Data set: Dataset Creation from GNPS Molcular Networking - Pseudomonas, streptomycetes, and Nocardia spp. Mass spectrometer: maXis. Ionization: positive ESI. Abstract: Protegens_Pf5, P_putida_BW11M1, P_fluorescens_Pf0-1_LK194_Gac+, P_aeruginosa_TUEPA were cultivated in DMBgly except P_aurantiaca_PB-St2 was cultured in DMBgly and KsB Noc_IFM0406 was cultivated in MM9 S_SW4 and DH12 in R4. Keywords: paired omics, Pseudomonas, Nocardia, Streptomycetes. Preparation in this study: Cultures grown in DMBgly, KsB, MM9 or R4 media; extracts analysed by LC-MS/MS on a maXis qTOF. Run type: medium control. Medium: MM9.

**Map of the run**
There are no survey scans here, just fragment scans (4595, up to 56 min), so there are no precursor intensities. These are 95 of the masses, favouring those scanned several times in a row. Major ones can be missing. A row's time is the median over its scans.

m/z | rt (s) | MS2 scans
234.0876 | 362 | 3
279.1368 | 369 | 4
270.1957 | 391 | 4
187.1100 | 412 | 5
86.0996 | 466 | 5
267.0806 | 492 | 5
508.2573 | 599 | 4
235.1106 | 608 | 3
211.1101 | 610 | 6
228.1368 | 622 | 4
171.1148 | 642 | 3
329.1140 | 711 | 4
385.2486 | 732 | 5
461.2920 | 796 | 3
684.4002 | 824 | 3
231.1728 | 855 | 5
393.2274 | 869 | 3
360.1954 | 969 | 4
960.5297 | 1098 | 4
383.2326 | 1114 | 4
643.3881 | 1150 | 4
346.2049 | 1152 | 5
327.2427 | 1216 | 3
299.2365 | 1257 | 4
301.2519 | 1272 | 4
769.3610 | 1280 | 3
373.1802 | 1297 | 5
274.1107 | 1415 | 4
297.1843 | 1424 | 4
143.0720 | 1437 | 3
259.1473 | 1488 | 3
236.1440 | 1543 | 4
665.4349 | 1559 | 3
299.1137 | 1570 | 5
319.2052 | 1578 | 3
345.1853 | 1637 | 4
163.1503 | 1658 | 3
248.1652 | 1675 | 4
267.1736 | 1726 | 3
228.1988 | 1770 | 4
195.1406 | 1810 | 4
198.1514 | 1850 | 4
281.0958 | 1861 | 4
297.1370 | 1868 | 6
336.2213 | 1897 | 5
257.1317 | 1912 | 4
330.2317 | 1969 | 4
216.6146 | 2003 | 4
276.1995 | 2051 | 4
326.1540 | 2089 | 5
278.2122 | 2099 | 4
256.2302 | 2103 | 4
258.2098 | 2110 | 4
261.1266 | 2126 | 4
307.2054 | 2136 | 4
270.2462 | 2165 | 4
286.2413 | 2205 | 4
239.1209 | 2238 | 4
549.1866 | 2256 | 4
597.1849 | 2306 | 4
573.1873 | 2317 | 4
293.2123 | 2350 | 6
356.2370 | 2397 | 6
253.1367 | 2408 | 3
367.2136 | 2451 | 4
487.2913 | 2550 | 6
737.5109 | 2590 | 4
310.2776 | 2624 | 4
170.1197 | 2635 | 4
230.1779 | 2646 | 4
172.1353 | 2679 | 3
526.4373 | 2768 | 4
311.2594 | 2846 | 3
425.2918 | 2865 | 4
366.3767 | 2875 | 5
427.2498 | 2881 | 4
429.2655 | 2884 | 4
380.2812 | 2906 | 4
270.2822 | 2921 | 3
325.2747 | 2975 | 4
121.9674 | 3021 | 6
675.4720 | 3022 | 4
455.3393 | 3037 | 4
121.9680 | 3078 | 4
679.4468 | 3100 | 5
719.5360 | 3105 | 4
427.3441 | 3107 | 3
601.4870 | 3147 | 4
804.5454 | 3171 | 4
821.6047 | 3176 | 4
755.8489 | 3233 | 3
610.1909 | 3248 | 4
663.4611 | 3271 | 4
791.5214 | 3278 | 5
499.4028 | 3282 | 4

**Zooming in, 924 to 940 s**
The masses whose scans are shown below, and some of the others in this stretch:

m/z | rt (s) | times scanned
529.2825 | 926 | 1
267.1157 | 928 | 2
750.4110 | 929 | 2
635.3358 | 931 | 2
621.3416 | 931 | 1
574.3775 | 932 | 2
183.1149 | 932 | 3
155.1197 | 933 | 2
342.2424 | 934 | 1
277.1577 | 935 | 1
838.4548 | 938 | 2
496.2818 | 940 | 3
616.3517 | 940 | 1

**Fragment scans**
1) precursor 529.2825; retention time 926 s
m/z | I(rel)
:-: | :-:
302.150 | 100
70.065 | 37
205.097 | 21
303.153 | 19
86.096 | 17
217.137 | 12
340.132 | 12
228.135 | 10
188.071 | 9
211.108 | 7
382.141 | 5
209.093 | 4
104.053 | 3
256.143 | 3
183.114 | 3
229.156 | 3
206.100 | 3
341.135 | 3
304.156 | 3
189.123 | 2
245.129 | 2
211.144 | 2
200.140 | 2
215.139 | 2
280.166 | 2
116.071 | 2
C26H37N6O6+; most likely C26H36N6O6 as [M+H]+. No structure assigned.
Annotated peaks: m/z 70.065 C4H8N+; m/z 86.096 C5H12N+; m/z 188.071 C11H10NO2+; m/z 205.097 C11H13N2O2+; m/z 211.108 C10H15N2O3+; m/z 228.135 C10H18N3O3+; m/z 302.150 C16H20N3O3+; m/z 340.132 C20H20O5+•; m/z 382.141 C20H20N3O5+

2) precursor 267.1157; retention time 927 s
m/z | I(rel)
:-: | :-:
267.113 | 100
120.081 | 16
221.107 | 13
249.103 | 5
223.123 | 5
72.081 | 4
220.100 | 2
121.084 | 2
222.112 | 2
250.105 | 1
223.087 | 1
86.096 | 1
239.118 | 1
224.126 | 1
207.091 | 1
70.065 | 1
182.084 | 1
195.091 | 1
C16H15N2O2+; most likely C16H14N2O2 as [M+H]+. No structure assigned.
Annotated peaks: m/z 120.081 C8H10N+; m/z 220.100 C15H12N2+•; m/z 221.107 C15H13N2+ (loss of CH2O2); m/z 223.087 C14H11N2O+ (loss of C2H4O); m/z 223.123 C15H15N2+ (loss of CO2); m/z 239.118 C15H15N2O+ (loss of CO); m/z 249.103 C16H13N2O+ (loss of H2O); m/z 267.113 C16H15N2O2+ precursor

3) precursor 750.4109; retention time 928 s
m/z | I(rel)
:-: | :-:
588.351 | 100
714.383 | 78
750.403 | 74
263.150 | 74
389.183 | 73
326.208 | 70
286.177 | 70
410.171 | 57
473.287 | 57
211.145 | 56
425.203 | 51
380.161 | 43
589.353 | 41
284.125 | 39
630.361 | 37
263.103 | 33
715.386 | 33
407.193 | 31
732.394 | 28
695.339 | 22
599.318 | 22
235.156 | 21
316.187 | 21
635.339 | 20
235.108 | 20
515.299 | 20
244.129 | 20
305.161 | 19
Neutral losses: H2O to 732.394, 2 H2O to 714.383, C6H10O5 to 588.351.

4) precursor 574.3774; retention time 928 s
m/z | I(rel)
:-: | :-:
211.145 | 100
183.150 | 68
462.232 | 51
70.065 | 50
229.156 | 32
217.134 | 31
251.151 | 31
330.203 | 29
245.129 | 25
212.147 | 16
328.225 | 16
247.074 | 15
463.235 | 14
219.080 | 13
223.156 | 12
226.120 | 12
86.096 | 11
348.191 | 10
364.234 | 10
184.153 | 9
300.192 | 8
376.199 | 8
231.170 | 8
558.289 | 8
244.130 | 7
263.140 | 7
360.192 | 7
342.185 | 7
By mass alone: 86.096 C5H12N+, 70.065 C4H8N+. Possible markers: 70.065 (proline immonium).

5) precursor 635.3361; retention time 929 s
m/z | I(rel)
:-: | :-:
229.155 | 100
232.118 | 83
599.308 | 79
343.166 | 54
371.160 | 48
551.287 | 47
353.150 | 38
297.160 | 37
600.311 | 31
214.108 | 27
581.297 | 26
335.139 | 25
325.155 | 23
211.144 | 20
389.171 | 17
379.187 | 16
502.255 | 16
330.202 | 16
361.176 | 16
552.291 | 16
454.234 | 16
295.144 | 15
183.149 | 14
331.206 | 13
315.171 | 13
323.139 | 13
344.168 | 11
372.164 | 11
Neutral losses: 2 H2O to 599.308, 3 H2O to 581.297.

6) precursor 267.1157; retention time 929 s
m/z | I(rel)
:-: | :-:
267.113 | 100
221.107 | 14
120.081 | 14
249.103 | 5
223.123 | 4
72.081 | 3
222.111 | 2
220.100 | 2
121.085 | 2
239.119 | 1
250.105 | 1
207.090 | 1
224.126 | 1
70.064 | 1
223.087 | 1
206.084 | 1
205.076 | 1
C16H15N2O2+; most likely C16H14N2O2 as [M+H]+. No structure assigned.
Annotated peaks: m/z 70.064 C4H8N+; m/z 120.081 C8H10N+; m/z 205.076 C14H9N2+ (loss of C2H6O2); m/z 220.100 C15H12N2+•; m/z 221.107 C15H13N2+ (loss of CH2O2); m/z 223.087 C14H11N2O+ (loss of C2H4O); m/z 223.123 C15H15N2+ (loss of CO2); m/z 239.119 C15H15N2O+ (loss of CO); m/z 249.103 C16H13N2O+ (loss of H2O); m/z 267.113 C16H15N2O2+ precursor

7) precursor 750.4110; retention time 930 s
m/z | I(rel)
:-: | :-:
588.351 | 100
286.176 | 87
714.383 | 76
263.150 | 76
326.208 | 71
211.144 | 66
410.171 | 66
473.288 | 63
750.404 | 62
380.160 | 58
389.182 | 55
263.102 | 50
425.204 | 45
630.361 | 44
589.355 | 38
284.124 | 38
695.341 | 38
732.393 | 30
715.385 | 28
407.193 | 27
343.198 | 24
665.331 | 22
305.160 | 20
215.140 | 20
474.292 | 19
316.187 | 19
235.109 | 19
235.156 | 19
Neutral losses: H2O to 732.393, 2 H2O to 714.383, C6H10O5 to 588.351.

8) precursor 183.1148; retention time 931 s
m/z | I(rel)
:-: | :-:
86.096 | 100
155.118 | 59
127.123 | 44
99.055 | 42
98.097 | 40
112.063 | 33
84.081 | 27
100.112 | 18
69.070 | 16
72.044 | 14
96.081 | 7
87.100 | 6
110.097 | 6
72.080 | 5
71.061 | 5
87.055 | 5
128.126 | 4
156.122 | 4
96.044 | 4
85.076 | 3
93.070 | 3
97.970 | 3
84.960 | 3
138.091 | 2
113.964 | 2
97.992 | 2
Composition C9H15N2O2+; not identified further. Likely class: Carboxylic acids and derivatives.
Candidates for C9H14N2O2 [M+H]+, with the chance of each: Cyclo(dehydroala-Leu), C=C1NC(=O)C(CC(C)C)NC1=O (0.22); Cyclo-(dehydroAla-Ile), C=C1NC(=O)C(C(C)CC)NC1=O (0.04); none of these (0.74)
Annotated peaks: m/z 69.070 C5H9+; m/z 71.061 C3H7N2+; m/z 72.044 C3H6NO+; m/z 72.080 C4H10N+; m/z 84.081 C5H10N+ (loss of C4H5NO2); m/z 86.096 C5H12N+ (loss of C4H3NO2); m/z 87.055 C3H7N2O+ (loss of C6H8O); m/z 96.081 C6H10N+ (loss of C3H5NO2); m/z 98.097 C6H12N+ (loss of C3H3NO2); m/z 99.055 C4H7N2O+ (loss of C5H8O); m/z 100.112 C6H14N+ (loss of C3HNO2); m/z 110.097 C7H12N+ (loss of C2H3NO2); m/z 127.123 C7H15N2+ (loss of C2O2); m/z 155.118 C8H15N2O+ (loss of CO)

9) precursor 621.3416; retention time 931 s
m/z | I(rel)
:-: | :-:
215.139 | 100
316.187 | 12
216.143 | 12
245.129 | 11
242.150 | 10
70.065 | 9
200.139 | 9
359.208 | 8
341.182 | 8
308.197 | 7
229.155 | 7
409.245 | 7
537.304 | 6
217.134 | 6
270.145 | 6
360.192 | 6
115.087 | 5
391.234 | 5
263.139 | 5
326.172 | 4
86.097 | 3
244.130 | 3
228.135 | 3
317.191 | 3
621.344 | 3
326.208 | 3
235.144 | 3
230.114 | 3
By mass alone: 115.087 C5H11N2O+, 70.065 C4H8N+.

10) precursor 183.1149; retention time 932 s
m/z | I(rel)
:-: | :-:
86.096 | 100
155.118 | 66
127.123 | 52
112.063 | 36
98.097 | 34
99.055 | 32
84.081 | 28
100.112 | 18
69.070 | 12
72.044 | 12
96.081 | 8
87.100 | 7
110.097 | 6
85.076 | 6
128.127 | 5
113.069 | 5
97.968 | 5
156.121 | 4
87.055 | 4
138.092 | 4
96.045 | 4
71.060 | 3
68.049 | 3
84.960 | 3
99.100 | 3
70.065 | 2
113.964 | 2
Composition C9H15N2O2+; not identified further.
Candidates for C9H14N2O2 [M+H]+, with the chance of each: Cyclo(dehydroala-Leu), C=C1NC(=O)C(CC(C)C)NC1=O (0.22); Cyclo-(dehydroAla-Ile), C=C1NC(=O)C(C(C)CC)NC1=O (0.04); none of these (0.74)
Annotated peaks: m/z 69.070 C5H9+; m/z 72.044 C3H6NO+; m/z 84.081 C5H10N+ (loss of C4H5NO2); m/z 85.076 C4H9N2+ (loss of C5H6O2); m/z 86.096 C5H12N+ (loss of C4H3NO2); m/z 87.055 C3H7N2O+ (loss of C6H8O); m/z 96.081 C6H10N+ (loss of C3H5NO2); m/z 98.097 C6H12N+ (loss of C3H3NO2); m/z 99.055 C4H7N2O+ (loss of C5H8O); m/z 100.112 C6H14N+ (loss of C3HNO2); m/z 110.097 C7H12N+ (loss of C2H3NO2); m/z 127.123 C7H15N2+ (loss of C2O2); m/z 155.118 C8H15N2O+ (loss of CO)

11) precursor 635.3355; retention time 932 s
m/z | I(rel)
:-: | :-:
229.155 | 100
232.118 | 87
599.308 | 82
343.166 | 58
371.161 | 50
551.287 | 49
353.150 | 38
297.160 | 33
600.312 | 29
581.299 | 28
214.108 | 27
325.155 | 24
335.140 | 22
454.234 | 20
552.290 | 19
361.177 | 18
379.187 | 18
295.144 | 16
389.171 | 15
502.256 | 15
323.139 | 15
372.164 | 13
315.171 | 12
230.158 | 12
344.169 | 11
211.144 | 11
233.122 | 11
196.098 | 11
Neutral losses: 2 H2O to 599.308, 3 H2O to 581.299.

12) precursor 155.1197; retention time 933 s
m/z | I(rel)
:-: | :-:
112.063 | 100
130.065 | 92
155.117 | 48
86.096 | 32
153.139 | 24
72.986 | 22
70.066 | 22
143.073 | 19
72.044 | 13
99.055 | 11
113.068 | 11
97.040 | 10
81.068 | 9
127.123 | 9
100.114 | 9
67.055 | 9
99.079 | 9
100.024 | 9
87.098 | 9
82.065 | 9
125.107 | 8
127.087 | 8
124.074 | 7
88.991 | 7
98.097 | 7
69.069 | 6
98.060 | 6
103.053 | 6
Best ion formula, uncertain: C8H15N2O+.
Annotated peaks: m/z 67.055 C5H7+ (loss of C3H8N2O); m/z 69.069 C5H9+ (loss of C3H6N2O); m/z 70.066 C4H8N+ (loss of C4H7NO); m/z 72.044 C3H6NO+ (loss of C5H9N); m/z 82.065 C5H8N+ (loss of C3H7NO); m/z 86.096 C5H12N+ (loss of C3H3NO); m/z 97.040 C4H5N2O+ (loss of C4H10); m/z 98.060 C5H8NO+ (loss of C3H7N); m/z 98.097 C6H12N+ (loss of C2H3NO); m/z 99.055 C4H7N2O+ (loss of C4H8); m/z 125.107 C7H13N2+ (loss of CH2O); m/z 127.087 C6H11N2O+ (loss of C2H4); m/z 127.123 C7H15N2+ (loss of CO); m/z 155.117 C8H15N2O+ precursor

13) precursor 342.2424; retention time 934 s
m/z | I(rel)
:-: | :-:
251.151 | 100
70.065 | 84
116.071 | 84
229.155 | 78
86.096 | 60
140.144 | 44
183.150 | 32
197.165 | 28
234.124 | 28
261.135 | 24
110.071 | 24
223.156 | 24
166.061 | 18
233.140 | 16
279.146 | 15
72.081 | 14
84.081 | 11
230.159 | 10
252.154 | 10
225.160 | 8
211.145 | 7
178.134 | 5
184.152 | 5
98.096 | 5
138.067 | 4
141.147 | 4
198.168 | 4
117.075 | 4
Composition C17H32N3O4+; not identified further.
Annotated peaks: m/z 70.065 C4H8N+; m/z 72.081 C4H10N+; m/z 84.081 C5H10N+; m/z 86.096 C5H12N+; m/z 98.096 C6H12N+; m/z 110.071 C5H8N3+; m/z 116.071 C5H10NO2+; m/z 138.067 C6H8N3O+; m/z 140.144 C9H18N+; m/z 166.061 C7H8N3O2+; m/z 178.134 C10H16N3+; m/z 183.150 C10H19N2O+; m/z 197.165 C11H21N2O+; m/z 211.145 C11H19N2O2+; m/z 229.155 C11H21N2O3+

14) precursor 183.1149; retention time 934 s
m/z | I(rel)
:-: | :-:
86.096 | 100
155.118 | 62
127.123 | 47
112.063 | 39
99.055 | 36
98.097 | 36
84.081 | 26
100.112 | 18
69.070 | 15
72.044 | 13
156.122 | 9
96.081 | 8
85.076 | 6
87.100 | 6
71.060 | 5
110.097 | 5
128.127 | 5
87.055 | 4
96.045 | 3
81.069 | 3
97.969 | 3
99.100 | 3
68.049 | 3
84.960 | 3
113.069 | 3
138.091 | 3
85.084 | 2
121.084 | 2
Composition C9H15N2O2+; not identified further. Likely class: Carboxylic acids and derivatives.
Candidates for C9H14N2O2 [M+H]+, with the chance of each: Cyclo(dehydroala-Leu), C=C1NC(=O)C(CC(C)C)NC1=O (0.22); Cyclo-(dehydroAla-Ile), C=C1NC(=O)C(C(C)CC)NC1=O (0.04); none of these (0.74)
Annotated peaks: m/z 69.070 C5H9+; m/z 71.060 C3H7N2+; m/z 72.044 C3H6NO+; m/z 84.081 C5H10N+ (loss of C4H5NO2); m/z 85.076 C4H9N2+ (loss of C5H6O2); m/z 86.096 C5H12N+ (loss of C4H3NO2); m/z 96.081 C6H10N+ (loss of C3H5NO2); m/z 98.097 C6H12N+ (loss of C3H3NO2); m/z 99.055 C4H7N2O+ (loss of C5H8O); m/z 100.112 C6H14N+ (loss of C3HNO2); m/z 110.097 C7H12N+ (loss of C2H3NO2); m/z 127.123 C7H15N2+ (loss of C2O2); m/z 155.118 C8H15N2O+ (loss of CO)

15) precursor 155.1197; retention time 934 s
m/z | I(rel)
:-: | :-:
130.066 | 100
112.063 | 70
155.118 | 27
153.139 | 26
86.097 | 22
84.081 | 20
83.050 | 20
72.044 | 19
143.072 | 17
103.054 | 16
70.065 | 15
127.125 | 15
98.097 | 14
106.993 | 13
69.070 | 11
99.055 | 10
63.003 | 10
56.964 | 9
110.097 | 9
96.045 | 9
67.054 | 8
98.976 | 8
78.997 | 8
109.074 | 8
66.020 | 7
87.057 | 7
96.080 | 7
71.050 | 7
Best ion formula, uncertain: C8H15N2O+.
Annotated peaks: m/z 67.054 C5H7+ (loss of C3H8N2O); m/z 69.070 C5H9+ (loss of C3H6N2O); m/z 70.065 C4H8N+ (loss of C4H7NO); m/z 71.050 C4H7O+ (loss of C4H8N2); m/z 72.044 C3H6NO+ (loss of C5H9N); m/z 83.050 C5H7O+ (loss of C3H8N2); m/z 84.081 C5H10N+ (loss of C3H5NO); m/z 86.097 C5H12N+ (loss of C3H3NO); m/z 96.045 C5H6NO+ (loss of C3H9N); m/z 98.097 C6H12N+ (loss of C2H3NO); m/z 99.055 C4H7N2O+ (loss of C4H8); m/z 110.097 C7H12N+ (loss of CH3NO); m/z 155.118 C8H15N2O+ precursor

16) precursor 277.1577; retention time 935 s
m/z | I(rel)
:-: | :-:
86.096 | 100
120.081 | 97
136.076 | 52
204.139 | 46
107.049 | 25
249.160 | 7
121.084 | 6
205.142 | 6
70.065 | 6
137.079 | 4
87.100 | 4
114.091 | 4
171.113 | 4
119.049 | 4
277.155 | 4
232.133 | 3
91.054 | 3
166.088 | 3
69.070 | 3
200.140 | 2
Composition C15H21N2O3+; not identified further. Likely class: Carboxylic acids and derivatives.
Annotated peaks: m/z 70.065 C4H8N+; m/z 86.096 C5H12N+; m/z 107.049 C7H7O+; m/z 114.091 C6H12NO+; m/z 120.081 C8H10N+; m/z 136.076 C8H10NO+; m/z 171.113 C8H15N2O2+; m/z 204.139 C13H18NO+ (loss of C2H3NO2); m/z 249.160 C14H21N2O2+ (loss of CO); m/z 277.155 C15H21N2O3+ precursor

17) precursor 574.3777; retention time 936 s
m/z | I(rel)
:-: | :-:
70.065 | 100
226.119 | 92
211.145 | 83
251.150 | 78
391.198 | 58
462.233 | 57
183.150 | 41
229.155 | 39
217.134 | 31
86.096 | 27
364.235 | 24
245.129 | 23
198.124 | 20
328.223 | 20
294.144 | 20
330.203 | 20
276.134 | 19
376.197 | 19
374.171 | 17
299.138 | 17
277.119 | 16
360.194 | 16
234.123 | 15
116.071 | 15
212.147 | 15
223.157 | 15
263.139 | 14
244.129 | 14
Best ion formula, uncertain: C29H48N7O5+. This spectrum alone may not be enough to confirm it.
Annotated peaks: m/z 70.065 C4H8N+; m/z 86.096 C5H12N+; m/z 116.071 C5H10NO2+; m/z 183.150 C10H19N2O+; m/z 198.124 C9H16N3O2+; m/z 211.145 C11H19N2O2+; m/z 217.134 C13H17N2O+; m/z 226.119 C10H16N3O3+; m/z 229.155 C11H21N2O3+; m/z 244.129 C10H18N3O4+; m/z 245.129 C14H17N2O2+; m/z 251.150 C12H19N4O2+; m/z 263.139 C14H19N2O3+; m/z 276.134 C14H18N3O3+; m/z 294.144 C14H20N3O4+; m/z 299.138 C15H17N5O2+•; m/z 328.223 C16H30N3O4+; m/z 360.194 C21H28O5+•; m/z 364.235 C18H30N5O3+; m/z 374.171 C19H24N3O5+; m/z 376.197 C18H26N5O4+; m/z 391.198 C19H27N4O5+

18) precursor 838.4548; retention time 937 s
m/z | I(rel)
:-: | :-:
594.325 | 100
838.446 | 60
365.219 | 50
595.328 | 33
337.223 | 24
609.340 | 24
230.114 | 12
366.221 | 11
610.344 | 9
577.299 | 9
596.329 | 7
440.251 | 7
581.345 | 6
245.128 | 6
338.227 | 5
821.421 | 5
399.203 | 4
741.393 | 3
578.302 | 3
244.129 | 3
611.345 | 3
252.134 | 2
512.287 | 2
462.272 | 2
[M+H]+ of C41H59N9O10; a weak lead is CCC(C)C(NC(=O)C1CCCN1C(=O)CNC(=O)C1CCCN1C(=O)C(Cc1ccccc1)NC(=O)C1CCCN1)C(=O)N1CCCC1C(=O)NC(CC(N)=O)C(=O)O or something close to it.
Candidates for C41H59N9O10 [M+H]+, with the chance of each: CCC(C)C(NC(=O)C1CCCN1C(=O)CNC(=O)C1CCCN1C(=O)C(Cc1ccccc1)NC(=O)C1CCCN1)C(=O)N1CCCC1C(=O)NC(CC(N)=O)C(=O)O (0.43); CC(C)CC(NC(=O)C1CCCN1C(=O)CNC(=O)C1CCCN1C(=O)C(Cc1ccccc1)NC(=O)C1CCCN1)C(=O)N1CCCC1C(=O)NC(CC(N)=O)C(=O)O (in silico) (0.05); none of these (0.52)
Annotated peaks: m/z 230.114 C9H16N3O4+; m/z 245.128 C14H17N2O2+; m/z 594.325 C27H44N7O8+; m/z 821.421 C41H57N8O10+ (loss of NH3); m/z 838.446 C41H60N9O10+ precursor

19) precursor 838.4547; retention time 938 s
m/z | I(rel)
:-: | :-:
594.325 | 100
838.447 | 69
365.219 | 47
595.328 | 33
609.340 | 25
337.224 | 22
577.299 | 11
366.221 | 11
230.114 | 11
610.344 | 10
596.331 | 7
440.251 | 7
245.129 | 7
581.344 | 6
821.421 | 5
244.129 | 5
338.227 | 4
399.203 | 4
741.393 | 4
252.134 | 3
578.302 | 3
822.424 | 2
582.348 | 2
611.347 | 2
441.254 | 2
[M+H]+ of C41H59N9O10; a weak lead is CCC(C)C(NC(=O)C1CCCN1C(=O)CNC(=O)C1CCCN1C(=O)C(Cc1ccccc1)NC(=O)C1CCCN1)C(=O)N1CCCC1C(=O)NC(CC(N)=O)C(=O)O or something close to it. Likely class: Peptidomimetics.
Candidates for C41H59N9O10 [M+H]+, with the chance of each: CCC(C)C(NC(=O)C1CCCN1C(=O)CNC(=O)C1CCCN1C(=O)C(Cc1ccccc1)NC(=O)C1CCCN1)C(=O)N1CCCC1C(=O)NC(CC(N)=O)C(=O)O (0.43); CC(C)CC(NC(=O)C1CCCN1C(=O)CNC(=O)C1CCCN1C(=O)C(Cc1ccccc1)NC(=O)C1CCCN1)C(=O)N1CCCC1C(=O)NC(CC(N)=O)C(=O)O (in silico) (0.05); none of these (0.52)
Annotated peaks: m/z 230.114 C9H16N3O4+; m/z 244.129 C10H18N3O4+; m/z 245.129 C14H17N2O2+; m/z 337.224 C17H29N4O3+; m/z 577.299 C27H41N6O8+; m/z 594.325 C27H44N7O8+; m/z 821.421 C41H57N8O10+ (loss of NH3); m/z 838.447 C41H60N9O10+ precursor

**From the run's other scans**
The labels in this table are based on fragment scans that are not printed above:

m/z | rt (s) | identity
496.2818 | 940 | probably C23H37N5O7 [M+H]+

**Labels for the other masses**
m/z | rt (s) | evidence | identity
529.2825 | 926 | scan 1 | probably C26H36N6O6 [M+H]+
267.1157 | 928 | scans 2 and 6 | probably C16H14N2O2 [M+H]+
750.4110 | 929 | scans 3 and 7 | unknown
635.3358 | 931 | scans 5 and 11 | unknown
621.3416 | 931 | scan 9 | unknown
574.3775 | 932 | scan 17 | tentatively C29H48N7O5+
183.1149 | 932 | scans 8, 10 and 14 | C9H15N2O2+
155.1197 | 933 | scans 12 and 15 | tentatively C8H15N2O+
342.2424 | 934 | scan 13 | C17H32N3O4+
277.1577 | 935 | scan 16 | C15H21N2O3+
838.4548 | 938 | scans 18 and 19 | tentatively CCC(C)C(NC(=O)C1CCCN1C(=O)CNC(=O)C1CCCN1C(=O)C(Cc1ccccc1)NC(=O)C1CCCN1)C(=O)N1CCCC1C(=O)NC(CC(N)=O)C(=O)O or an isomer, C41H59N9O10 [M+H]+
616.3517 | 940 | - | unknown